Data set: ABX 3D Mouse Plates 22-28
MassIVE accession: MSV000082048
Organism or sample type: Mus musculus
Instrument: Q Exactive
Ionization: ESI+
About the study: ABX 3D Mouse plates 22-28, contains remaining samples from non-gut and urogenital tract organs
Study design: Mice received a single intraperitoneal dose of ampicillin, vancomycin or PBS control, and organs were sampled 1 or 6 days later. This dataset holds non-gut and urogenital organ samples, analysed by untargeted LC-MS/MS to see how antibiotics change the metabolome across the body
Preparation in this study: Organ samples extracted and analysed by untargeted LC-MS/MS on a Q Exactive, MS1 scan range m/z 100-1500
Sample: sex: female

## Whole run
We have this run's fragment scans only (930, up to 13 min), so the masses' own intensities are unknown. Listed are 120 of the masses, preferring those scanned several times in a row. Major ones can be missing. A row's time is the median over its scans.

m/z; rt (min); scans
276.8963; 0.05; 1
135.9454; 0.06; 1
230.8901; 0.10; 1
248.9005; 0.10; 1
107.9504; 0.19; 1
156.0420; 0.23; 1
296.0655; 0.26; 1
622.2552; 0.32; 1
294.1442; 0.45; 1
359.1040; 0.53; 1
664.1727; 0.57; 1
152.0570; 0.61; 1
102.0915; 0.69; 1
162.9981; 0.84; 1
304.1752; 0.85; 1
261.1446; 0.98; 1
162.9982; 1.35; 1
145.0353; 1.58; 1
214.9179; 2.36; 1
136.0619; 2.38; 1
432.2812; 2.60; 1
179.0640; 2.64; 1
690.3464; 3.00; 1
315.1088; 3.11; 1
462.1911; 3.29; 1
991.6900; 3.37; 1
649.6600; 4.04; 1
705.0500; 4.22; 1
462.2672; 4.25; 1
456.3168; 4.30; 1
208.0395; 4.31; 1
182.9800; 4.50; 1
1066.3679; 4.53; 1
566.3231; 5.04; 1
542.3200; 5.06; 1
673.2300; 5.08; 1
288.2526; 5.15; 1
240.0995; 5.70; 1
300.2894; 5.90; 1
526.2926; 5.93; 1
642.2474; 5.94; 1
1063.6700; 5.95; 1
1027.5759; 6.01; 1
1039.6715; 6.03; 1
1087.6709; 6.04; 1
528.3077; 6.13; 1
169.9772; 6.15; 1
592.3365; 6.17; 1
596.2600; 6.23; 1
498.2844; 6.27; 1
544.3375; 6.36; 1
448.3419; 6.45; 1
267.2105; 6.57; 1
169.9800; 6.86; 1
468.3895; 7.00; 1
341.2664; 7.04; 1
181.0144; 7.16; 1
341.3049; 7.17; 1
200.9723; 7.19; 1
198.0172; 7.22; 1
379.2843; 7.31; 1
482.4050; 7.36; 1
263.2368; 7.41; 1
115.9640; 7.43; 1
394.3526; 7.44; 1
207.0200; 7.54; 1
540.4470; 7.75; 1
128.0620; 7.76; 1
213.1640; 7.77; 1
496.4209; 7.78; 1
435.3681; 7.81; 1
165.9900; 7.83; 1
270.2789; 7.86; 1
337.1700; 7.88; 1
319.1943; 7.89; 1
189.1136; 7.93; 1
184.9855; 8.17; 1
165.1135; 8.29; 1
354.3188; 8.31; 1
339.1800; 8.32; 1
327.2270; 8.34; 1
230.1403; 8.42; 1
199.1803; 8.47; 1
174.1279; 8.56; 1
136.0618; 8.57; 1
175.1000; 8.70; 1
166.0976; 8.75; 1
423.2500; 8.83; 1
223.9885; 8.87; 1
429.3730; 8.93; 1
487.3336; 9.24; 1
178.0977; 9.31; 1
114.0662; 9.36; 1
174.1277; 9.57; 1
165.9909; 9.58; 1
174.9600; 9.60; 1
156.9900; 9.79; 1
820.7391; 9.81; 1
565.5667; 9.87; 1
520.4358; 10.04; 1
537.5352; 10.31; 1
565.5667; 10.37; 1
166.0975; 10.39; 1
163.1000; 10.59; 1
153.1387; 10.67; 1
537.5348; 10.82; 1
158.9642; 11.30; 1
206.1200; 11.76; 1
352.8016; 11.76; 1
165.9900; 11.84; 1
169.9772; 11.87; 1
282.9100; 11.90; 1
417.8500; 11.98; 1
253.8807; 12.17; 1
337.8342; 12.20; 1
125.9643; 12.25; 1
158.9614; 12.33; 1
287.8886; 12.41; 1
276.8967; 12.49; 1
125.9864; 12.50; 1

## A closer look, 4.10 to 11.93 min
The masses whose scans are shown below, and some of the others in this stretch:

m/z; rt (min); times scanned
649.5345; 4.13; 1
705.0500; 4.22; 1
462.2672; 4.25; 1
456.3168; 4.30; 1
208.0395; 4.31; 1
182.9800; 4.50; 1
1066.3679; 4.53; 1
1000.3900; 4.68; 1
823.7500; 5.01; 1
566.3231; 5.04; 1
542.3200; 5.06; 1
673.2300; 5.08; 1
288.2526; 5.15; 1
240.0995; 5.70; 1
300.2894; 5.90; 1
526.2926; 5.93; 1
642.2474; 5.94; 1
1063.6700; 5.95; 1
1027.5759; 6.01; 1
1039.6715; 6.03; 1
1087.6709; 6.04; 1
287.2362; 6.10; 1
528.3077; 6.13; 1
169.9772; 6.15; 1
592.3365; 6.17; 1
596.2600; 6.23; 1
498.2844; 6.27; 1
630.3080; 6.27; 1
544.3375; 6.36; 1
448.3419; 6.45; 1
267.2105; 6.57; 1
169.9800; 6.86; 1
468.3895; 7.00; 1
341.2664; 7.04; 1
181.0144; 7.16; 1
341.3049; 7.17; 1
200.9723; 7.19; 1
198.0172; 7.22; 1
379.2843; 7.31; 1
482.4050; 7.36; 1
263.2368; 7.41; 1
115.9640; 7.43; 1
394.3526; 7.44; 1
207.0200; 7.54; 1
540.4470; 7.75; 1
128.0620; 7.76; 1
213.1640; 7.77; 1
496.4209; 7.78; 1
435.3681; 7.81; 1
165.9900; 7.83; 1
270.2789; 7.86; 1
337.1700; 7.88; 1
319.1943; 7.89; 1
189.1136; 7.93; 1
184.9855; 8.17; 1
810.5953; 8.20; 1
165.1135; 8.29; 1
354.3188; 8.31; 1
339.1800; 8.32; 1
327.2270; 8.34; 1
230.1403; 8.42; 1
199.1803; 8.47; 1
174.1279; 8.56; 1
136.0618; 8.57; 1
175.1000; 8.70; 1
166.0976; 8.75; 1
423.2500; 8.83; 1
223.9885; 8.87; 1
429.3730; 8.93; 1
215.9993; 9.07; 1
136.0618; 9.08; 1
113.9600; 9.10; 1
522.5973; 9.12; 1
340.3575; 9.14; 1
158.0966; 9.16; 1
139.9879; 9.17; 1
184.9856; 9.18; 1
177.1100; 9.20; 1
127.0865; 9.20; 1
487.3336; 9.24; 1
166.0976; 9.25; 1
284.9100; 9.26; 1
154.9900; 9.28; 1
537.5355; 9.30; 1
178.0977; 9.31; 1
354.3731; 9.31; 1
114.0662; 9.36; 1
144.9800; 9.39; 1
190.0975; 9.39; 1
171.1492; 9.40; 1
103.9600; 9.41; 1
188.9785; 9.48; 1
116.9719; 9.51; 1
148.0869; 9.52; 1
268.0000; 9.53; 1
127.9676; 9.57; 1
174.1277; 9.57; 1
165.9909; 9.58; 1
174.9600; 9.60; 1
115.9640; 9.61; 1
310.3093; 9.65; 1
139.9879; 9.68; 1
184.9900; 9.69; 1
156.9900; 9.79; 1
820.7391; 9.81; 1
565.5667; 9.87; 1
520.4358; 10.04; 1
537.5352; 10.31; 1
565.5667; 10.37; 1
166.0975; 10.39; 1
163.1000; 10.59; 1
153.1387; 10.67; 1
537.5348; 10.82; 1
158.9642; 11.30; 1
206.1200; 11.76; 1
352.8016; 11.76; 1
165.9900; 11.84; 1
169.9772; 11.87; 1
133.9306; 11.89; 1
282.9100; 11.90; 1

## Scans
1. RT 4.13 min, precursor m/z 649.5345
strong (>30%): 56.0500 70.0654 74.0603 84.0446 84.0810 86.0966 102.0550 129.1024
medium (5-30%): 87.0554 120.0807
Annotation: Low-mass fragments fit 129.1024 C6H13N2O+, 120.0807 C8H10N+, 102.0550 C4H8NO2+, 87.0554 C3H7N2O+, 86.0966 C5H12N+, 84.0810 C5H10N+, 84.0446 C4H6NO+, 74.0603 C3H8NO+, 70.0654 C4H8N+, 56.0500 C3H6N+. Possible markers: 120.0807 (phenylalanine immonium), 86.0966 (leucine or isoleucine immonium), 84.0810 (lysine or pipecolate immonium). Tentative formulas, best first: C35H73N2O8+ 0.10.

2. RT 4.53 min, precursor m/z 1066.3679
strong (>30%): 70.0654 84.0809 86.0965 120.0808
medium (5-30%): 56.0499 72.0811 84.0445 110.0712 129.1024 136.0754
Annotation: Low-mass fragments fit 129.1024 C6H13N2O+, 120.0808 C8H10N+, 110.0712 C5H8N3+, 86.0965 C5H12N+, 84.0809 C5H10N+, 84.0445 C4H6NO+, 72.0811 C4H10N+, 70.0654 C4H8N+, 56.0499 C3H6N+. Possible markers: 120.0808 (phenylalanine immonium), 110.0712 (histidine immonium), 86.0965 (leucine or isoleucine immonium).

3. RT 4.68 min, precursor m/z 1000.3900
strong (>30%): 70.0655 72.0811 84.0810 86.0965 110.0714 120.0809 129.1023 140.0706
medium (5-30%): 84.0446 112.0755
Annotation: Low-mass fragments fit 140.0706 C7H10NO2+, 129.1023 C6H13N2O+, 120.0809 C8H10N+, 110.0714 C5H8N3+, 86.0965 C5H12N+, 84.0810 C5H10N+, 84.0446 C4H6NO+, 72.0811 C4H10N+, 70.0655 C4H8N+. Possible markers: 120.0809 (phenylalanine immonium), 110.0714 (histidine immonium), 86.0965 (leucine or isoleucine immonium).

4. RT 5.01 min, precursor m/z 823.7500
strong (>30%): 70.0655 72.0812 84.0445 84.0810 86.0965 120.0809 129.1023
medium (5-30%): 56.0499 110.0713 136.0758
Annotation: Low-mass fragments fit 136.0758 C8H10NO+, 129.1023 C6H13N2O+, 120.0809 C8H10N+, 110.0713 C5H8N3+, 86.0965 C5H12N+, 84.0810 C5H10N+, 84.0445 C4H6NO+, 72.0812 C4H10N+, 70.0655 C4H8N+, 56.0499 C3H6N+. Possible markers: 136.0758 (tyrosine immonium), 120.0809 (phenylalanine immonium), 110.0713 (histidine immonium).

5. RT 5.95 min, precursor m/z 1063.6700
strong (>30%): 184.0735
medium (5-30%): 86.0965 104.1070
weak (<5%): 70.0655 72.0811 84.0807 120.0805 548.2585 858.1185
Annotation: Low-mass fragments fit 104.1070 C5H14NO+, 86.0965 C5H12N+. Possible markers: 104.1070 (choline).

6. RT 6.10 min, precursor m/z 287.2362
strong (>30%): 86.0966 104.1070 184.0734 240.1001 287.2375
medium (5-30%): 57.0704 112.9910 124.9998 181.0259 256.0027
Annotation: Low-mass fragments fit 86.0966 C5H12N+, 57.0704 C4H9+.

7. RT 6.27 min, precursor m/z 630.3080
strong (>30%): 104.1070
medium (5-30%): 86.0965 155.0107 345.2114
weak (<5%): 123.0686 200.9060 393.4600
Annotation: Low-mass fragments fit 104.1070 C5H14NO+, 86.0965 C5H12N+. Possible markers: 104.1070 (choline).

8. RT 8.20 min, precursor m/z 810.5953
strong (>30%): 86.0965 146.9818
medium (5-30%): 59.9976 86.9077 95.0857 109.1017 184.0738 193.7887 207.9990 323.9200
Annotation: Low-mass fragments fit 109.1017 C8H13+, 95.0857 C7H11+, 86.0965 C5H12N+.

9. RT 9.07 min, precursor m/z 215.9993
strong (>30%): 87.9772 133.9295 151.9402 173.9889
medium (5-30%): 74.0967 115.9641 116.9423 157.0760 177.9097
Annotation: Likely inorganic or metal-containing ion.

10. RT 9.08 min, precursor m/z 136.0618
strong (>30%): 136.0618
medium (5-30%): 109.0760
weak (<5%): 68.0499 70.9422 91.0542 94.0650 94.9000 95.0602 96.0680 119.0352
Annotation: Ion formula C5H6N5+; adduct and structure open.

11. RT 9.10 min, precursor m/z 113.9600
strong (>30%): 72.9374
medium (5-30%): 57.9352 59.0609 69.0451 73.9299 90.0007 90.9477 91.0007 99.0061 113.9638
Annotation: Likely inorganic or metal-containing ion. This scan alone may not settle the call.

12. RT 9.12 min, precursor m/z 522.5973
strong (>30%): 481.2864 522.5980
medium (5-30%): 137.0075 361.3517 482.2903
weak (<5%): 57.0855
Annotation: Ion formula probably C36H76N+.

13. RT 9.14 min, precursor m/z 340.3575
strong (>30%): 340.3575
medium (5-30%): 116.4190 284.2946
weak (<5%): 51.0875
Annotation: Ion formula C22H46NO+; adduct and structure open. This scan alone may not settle the call.
Chance of each structure for C22H45NO [M+H]+: 0.18 Docosanamide, CCCCCCCCCCCCCCCCCCCCCC(N)=O; 0.04 N-butyloctadecanamide, CCCCCCCCCCCCCCCCCC(=O)NCCCC; 0.78 something else
Peaks: 284.2946 C18H38NO+ loss of C4H8; 340.3575 C22H46NO+ (precursor)

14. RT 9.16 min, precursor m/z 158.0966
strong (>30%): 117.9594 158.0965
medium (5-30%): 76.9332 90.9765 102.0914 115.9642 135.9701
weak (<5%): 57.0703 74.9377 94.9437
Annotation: Likely inorganic or metal-containing ion.

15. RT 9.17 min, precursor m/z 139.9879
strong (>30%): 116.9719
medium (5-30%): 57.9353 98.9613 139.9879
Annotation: Likely inorganic or metal-containing ion.

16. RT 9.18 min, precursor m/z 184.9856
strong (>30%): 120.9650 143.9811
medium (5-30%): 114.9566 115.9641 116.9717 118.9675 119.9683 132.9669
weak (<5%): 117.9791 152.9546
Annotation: Likely inorganic or metal-containing ion.

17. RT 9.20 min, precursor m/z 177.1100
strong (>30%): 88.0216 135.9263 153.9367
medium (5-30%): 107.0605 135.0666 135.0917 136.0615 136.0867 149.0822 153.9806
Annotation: Unknown.

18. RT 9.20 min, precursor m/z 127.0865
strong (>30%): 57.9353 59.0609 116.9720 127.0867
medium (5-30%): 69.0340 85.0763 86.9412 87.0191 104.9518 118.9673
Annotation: C6H11N2O+; most likely C6H10N2O as [M+H]+. No structure assigned. Some main peaks are unassigned, so the spectrum may be mixed.

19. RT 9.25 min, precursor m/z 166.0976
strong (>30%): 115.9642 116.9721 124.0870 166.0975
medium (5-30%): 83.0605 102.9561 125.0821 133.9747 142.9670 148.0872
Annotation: Ion formula probably C8H12N3O+. This scan alone may not settle the call.

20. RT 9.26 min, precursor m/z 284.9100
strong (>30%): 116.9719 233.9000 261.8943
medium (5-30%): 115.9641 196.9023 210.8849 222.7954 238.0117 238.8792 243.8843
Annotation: Likely inorganic or metal-containing ion.

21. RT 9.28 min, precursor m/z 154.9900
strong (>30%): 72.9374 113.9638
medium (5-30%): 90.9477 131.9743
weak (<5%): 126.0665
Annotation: Likely inorganic or metal-containing ion.

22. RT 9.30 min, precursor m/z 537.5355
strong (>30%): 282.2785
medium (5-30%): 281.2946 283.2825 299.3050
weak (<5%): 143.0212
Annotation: Tentatively N-[2-(hexadecanoylamino)ethyl]hexadecanamide, CCCCCCCCCCCCCCCC(=O)NCCNC(=O)CCCCCCCCCCCCCCC or a related isomer (C34H68N2O2, [M+H]+). Likely class: Fatty Acyls.
Peaks: 281.2946 C18H37N2+; 282.2785 C18H36NO+; 299.3050 C18H39N2O+

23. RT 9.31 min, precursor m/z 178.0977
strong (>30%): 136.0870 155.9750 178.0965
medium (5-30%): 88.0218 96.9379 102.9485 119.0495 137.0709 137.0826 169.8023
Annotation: Ion formula probably C9H12N3O+. This scan alone may not settle the call.

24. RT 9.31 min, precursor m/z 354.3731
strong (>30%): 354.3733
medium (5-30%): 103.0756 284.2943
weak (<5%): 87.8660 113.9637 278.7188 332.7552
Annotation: Ion formula C23H48NO+; adduct and structure open. This scan alone may not settle the call.

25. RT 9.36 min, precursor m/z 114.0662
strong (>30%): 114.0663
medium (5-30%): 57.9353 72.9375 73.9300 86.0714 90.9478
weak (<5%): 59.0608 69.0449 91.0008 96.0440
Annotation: Ion formula C4H8N3O+; adduct and structure open.

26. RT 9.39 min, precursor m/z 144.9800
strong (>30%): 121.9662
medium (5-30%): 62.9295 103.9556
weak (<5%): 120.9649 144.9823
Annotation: Likely inorganic or metal-containing ion.

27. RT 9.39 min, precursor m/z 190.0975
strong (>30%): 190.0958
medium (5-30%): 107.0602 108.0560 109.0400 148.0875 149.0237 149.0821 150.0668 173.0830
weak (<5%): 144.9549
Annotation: Mass differences fit C2H2O to 148.0875. Low-mass fragments fit 149.0821 C7H9N4+, 109.0400 C5H5N2O+, 107.0602 C6H7N2+.

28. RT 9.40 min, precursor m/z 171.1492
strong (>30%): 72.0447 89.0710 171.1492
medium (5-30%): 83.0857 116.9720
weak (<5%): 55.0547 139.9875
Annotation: Tentatively 3-Cyclohexyl-1,1-dimethylurea, CN(C)C(=O)NC1CCCCC1 (C9H18N2O, [M+H]+).
Chance of each structure for C9H18N2O [M+H]+: 0.58 3-Cyclohexyl-1,1-dimethylurea, CN(C)C(=O)NC1CCCCC1; 0.42 something else
Peaks: 55.0547 C4H7+; 72.0447 C3H6NO+ loss of C6H13N; 83.0857 C6H11+ loss of C3H8N2O; 89.0710 C3H9N2O+ loss of C6H10; 171.1492 C9H19N2O+ (precursor)

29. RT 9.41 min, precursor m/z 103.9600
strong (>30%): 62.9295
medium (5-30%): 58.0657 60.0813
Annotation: Likely inorganic or metal-containing ion. This scan alone may not settle the call.

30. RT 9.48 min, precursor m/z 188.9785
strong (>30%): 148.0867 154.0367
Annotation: Likely inorganic or metal-containing ion. This scan alone may not settle the call.

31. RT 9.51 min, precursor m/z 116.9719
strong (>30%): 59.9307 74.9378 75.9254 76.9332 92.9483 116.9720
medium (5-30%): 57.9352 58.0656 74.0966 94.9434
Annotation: Likely inorganic or metal-containing ion.

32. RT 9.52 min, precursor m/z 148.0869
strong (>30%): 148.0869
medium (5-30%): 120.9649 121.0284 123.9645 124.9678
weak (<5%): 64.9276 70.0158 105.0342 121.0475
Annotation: Ion formula probably C8H10N3+. This scan alone may not settle the call.

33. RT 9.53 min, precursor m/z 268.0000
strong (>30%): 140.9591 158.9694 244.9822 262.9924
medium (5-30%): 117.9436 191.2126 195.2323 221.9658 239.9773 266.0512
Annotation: Likely inorganic or metal-containing ion.

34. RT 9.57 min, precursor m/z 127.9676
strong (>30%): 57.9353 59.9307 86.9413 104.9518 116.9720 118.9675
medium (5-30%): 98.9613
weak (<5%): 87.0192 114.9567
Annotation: Likely inorganic or metal-containing ion.

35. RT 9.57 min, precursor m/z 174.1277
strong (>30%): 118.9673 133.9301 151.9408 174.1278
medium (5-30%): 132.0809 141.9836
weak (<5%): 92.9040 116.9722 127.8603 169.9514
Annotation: Ion formula C12H16N+; adduct and structure open. This scan alone may not settle the call.

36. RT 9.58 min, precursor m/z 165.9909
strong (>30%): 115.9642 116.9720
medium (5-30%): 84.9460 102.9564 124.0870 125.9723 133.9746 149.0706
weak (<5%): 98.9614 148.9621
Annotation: Likely inorganic or metal-containing ion.

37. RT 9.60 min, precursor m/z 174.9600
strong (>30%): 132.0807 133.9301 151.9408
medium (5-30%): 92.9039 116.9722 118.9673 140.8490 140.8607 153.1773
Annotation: Likely inorganic or metal-containing ion.

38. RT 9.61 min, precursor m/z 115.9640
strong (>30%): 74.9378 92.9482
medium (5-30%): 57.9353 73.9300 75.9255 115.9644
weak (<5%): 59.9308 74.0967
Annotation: Likely inorganic or metal-containing ion.

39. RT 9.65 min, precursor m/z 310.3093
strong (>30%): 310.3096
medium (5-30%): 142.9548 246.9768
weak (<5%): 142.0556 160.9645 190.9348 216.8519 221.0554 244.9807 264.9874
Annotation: Ion formula C20H40NO+; adduct and structure open. May be an in-source fragment.

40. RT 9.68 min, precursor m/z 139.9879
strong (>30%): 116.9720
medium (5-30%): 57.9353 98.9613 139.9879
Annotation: Likely inorganic or metal-containing ion.

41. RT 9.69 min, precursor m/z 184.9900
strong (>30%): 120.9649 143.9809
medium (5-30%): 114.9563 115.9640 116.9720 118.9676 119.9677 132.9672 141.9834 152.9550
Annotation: Likely inorganic or metal-containing ion.

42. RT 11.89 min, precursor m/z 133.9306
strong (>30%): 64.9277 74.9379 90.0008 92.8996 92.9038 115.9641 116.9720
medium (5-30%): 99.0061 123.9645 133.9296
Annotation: Likely inorganic or metal-containing ion.

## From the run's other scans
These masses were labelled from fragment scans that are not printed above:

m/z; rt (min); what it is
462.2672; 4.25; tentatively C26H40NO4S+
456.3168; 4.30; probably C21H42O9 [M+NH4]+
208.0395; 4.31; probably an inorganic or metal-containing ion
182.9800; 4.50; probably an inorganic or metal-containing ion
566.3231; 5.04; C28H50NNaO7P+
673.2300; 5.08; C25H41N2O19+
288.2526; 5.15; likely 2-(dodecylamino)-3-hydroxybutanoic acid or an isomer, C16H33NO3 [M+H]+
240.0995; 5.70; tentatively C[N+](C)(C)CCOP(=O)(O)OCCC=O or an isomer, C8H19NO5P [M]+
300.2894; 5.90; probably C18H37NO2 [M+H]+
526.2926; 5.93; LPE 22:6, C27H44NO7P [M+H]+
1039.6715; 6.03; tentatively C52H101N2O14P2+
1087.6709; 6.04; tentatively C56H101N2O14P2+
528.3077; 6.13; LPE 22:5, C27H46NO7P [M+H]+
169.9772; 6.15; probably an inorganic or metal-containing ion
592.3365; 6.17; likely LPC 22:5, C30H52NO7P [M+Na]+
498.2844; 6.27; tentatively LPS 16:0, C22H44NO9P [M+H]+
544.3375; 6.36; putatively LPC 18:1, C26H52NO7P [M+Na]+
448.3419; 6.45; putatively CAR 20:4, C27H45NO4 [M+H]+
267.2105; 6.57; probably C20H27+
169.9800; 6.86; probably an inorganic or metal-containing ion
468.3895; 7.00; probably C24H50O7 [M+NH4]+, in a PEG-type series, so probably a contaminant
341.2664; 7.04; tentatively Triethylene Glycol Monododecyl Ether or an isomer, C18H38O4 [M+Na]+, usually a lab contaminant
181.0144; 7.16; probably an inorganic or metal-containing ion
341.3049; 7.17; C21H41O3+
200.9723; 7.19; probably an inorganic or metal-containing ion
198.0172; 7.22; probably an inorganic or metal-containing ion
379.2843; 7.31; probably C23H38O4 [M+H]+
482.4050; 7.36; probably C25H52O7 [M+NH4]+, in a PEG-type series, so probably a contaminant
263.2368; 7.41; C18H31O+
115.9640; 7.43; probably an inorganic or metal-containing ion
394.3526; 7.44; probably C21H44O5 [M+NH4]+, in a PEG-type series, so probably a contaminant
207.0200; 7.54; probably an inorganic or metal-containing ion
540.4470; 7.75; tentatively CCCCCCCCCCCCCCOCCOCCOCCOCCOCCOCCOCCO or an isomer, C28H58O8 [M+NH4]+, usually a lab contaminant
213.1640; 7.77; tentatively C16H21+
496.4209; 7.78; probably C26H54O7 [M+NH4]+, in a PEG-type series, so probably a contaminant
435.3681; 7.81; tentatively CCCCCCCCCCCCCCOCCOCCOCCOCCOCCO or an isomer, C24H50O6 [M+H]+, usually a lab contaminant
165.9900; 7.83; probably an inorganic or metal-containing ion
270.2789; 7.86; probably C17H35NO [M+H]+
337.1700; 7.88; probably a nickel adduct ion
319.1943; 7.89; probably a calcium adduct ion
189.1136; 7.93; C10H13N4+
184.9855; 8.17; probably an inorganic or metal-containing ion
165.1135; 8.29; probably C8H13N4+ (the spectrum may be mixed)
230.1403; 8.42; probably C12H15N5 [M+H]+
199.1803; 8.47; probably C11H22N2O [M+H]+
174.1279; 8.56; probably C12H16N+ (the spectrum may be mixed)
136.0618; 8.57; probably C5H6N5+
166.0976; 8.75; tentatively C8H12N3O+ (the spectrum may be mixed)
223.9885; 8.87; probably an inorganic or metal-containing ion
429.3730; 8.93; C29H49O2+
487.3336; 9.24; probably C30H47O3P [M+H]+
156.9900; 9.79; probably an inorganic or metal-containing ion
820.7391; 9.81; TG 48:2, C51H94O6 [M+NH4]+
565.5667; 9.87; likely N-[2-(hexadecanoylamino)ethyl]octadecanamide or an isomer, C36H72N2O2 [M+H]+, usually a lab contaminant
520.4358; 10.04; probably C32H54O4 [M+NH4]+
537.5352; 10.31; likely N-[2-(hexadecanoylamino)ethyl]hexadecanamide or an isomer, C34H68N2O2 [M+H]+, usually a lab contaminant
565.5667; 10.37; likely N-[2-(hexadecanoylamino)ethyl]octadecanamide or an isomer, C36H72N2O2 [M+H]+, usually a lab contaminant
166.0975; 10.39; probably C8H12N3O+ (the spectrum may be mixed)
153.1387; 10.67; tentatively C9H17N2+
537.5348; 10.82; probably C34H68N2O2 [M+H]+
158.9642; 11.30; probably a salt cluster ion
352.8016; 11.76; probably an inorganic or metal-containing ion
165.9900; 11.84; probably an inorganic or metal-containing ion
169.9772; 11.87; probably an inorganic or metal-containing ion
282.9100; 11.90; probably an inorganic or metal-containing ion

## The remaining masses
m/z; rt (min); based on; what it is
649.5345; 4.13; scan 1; unknown
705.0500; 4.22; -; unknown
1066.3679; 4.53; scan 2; unknown
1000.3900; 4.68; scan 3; unknown
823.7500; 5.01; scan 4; unknown
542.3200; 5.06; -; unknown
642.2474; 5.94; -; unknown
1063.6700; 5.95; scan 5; unknown
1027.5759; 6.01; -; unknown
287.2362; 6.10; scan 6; unknown
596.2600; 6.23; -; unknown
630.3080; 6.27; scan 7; unknown
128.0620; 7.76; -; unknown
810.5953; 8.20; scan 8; unknown
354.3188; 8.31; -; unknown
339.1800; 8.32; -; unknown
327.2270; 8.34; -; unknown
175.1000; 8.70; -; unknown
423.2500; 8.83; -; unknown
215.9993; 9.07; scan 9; probably an inorganic or metal-containing ion
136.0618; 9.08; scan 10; probably C5H6N5+
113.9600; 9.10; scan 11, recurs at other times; probably an inorganic or metal-containing ion (perhaps background, or a peak's tail)
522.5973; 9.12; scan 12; tentatively C36H76N+
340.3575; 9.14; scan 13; probably C22H46NO+
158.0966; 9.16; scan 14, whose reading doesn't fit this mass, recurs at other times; unknown (perhaps background, or a peak's tail)
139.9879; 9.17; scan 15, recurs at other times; probably an inorganic or metal-containing ion (perhaps background, or a peak's tail)
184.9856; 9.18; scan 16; probably an inorganic or metal-containing ion
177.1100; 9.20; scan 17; unknown
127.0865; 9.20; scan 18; probably C6H10N2O [M+H]+ (the spectrum may be mixed)
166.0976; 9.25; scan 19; tentatively C8H12N3O+
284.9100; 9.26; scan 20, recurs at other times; probably an inorganic or metal-containing ion (perhaps background, or a peak's tail)
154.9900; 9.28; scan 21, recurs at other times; probably an inorganic or metal-containing ion (perhaps background, or a peak's tail)
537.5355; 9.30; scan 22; tentatively N-[2-(hexadecanoylamino)ethyl]hexadecanamide or an isomer, C34H68N2O2 [M+H]+, usually a lab contaminant
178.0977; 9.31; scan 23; tentatively C9H12N3O+
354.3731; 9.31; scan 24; probably C23H48NO+
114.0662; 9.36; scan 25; probably C4H8N3O+
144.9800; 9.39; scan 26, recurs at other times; probably an inorganic or metal-containing ion (perhaps background, or a peak's tail)
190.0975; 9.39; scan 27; unknown
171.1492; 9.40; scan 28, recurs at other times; tentatively 3-Cyclohexyl-1,1-dimethylurea, C9H18N2O [M+H]+ (perhaps background, or a peak's tail)
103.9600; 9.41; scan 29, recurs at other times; probably an inorganic or metal-containing ion (perhaps background, or a peak's tail)
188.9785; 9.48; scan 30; probably an inorganic or metal-containing ion
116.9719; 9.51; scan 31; probably an inorganic or metal-containing ion
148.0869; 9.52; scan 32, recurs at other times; tentatively C8H10N3+ (perhaps background, or a peak's tail)
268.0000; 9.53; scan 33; probably an inorganic or metal-containing ion
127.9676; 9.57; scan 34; probably an inorganic or metal-containing ion
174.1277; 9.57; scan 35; probably C12H16N+
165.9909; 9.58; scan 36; probably an inorganic or metal-containing ion
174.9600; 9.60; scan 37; probably an inorganic or metal-containing ion
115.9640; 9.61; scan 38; probably an inorganic or metal-containing ion
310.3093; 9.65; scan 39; probably C20H40NO+
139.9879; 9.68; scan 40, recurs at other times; probably an inorganic or metal-containing ion (perhaps background, or a peak's tail)
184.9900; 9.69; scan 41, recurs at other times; probably an inorganic or metal-containing ion (perhaps background, or a peak's tail)
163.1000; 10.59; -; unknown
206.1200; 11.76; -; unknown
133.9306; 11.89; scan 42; probably an inorganic or metal-containing ion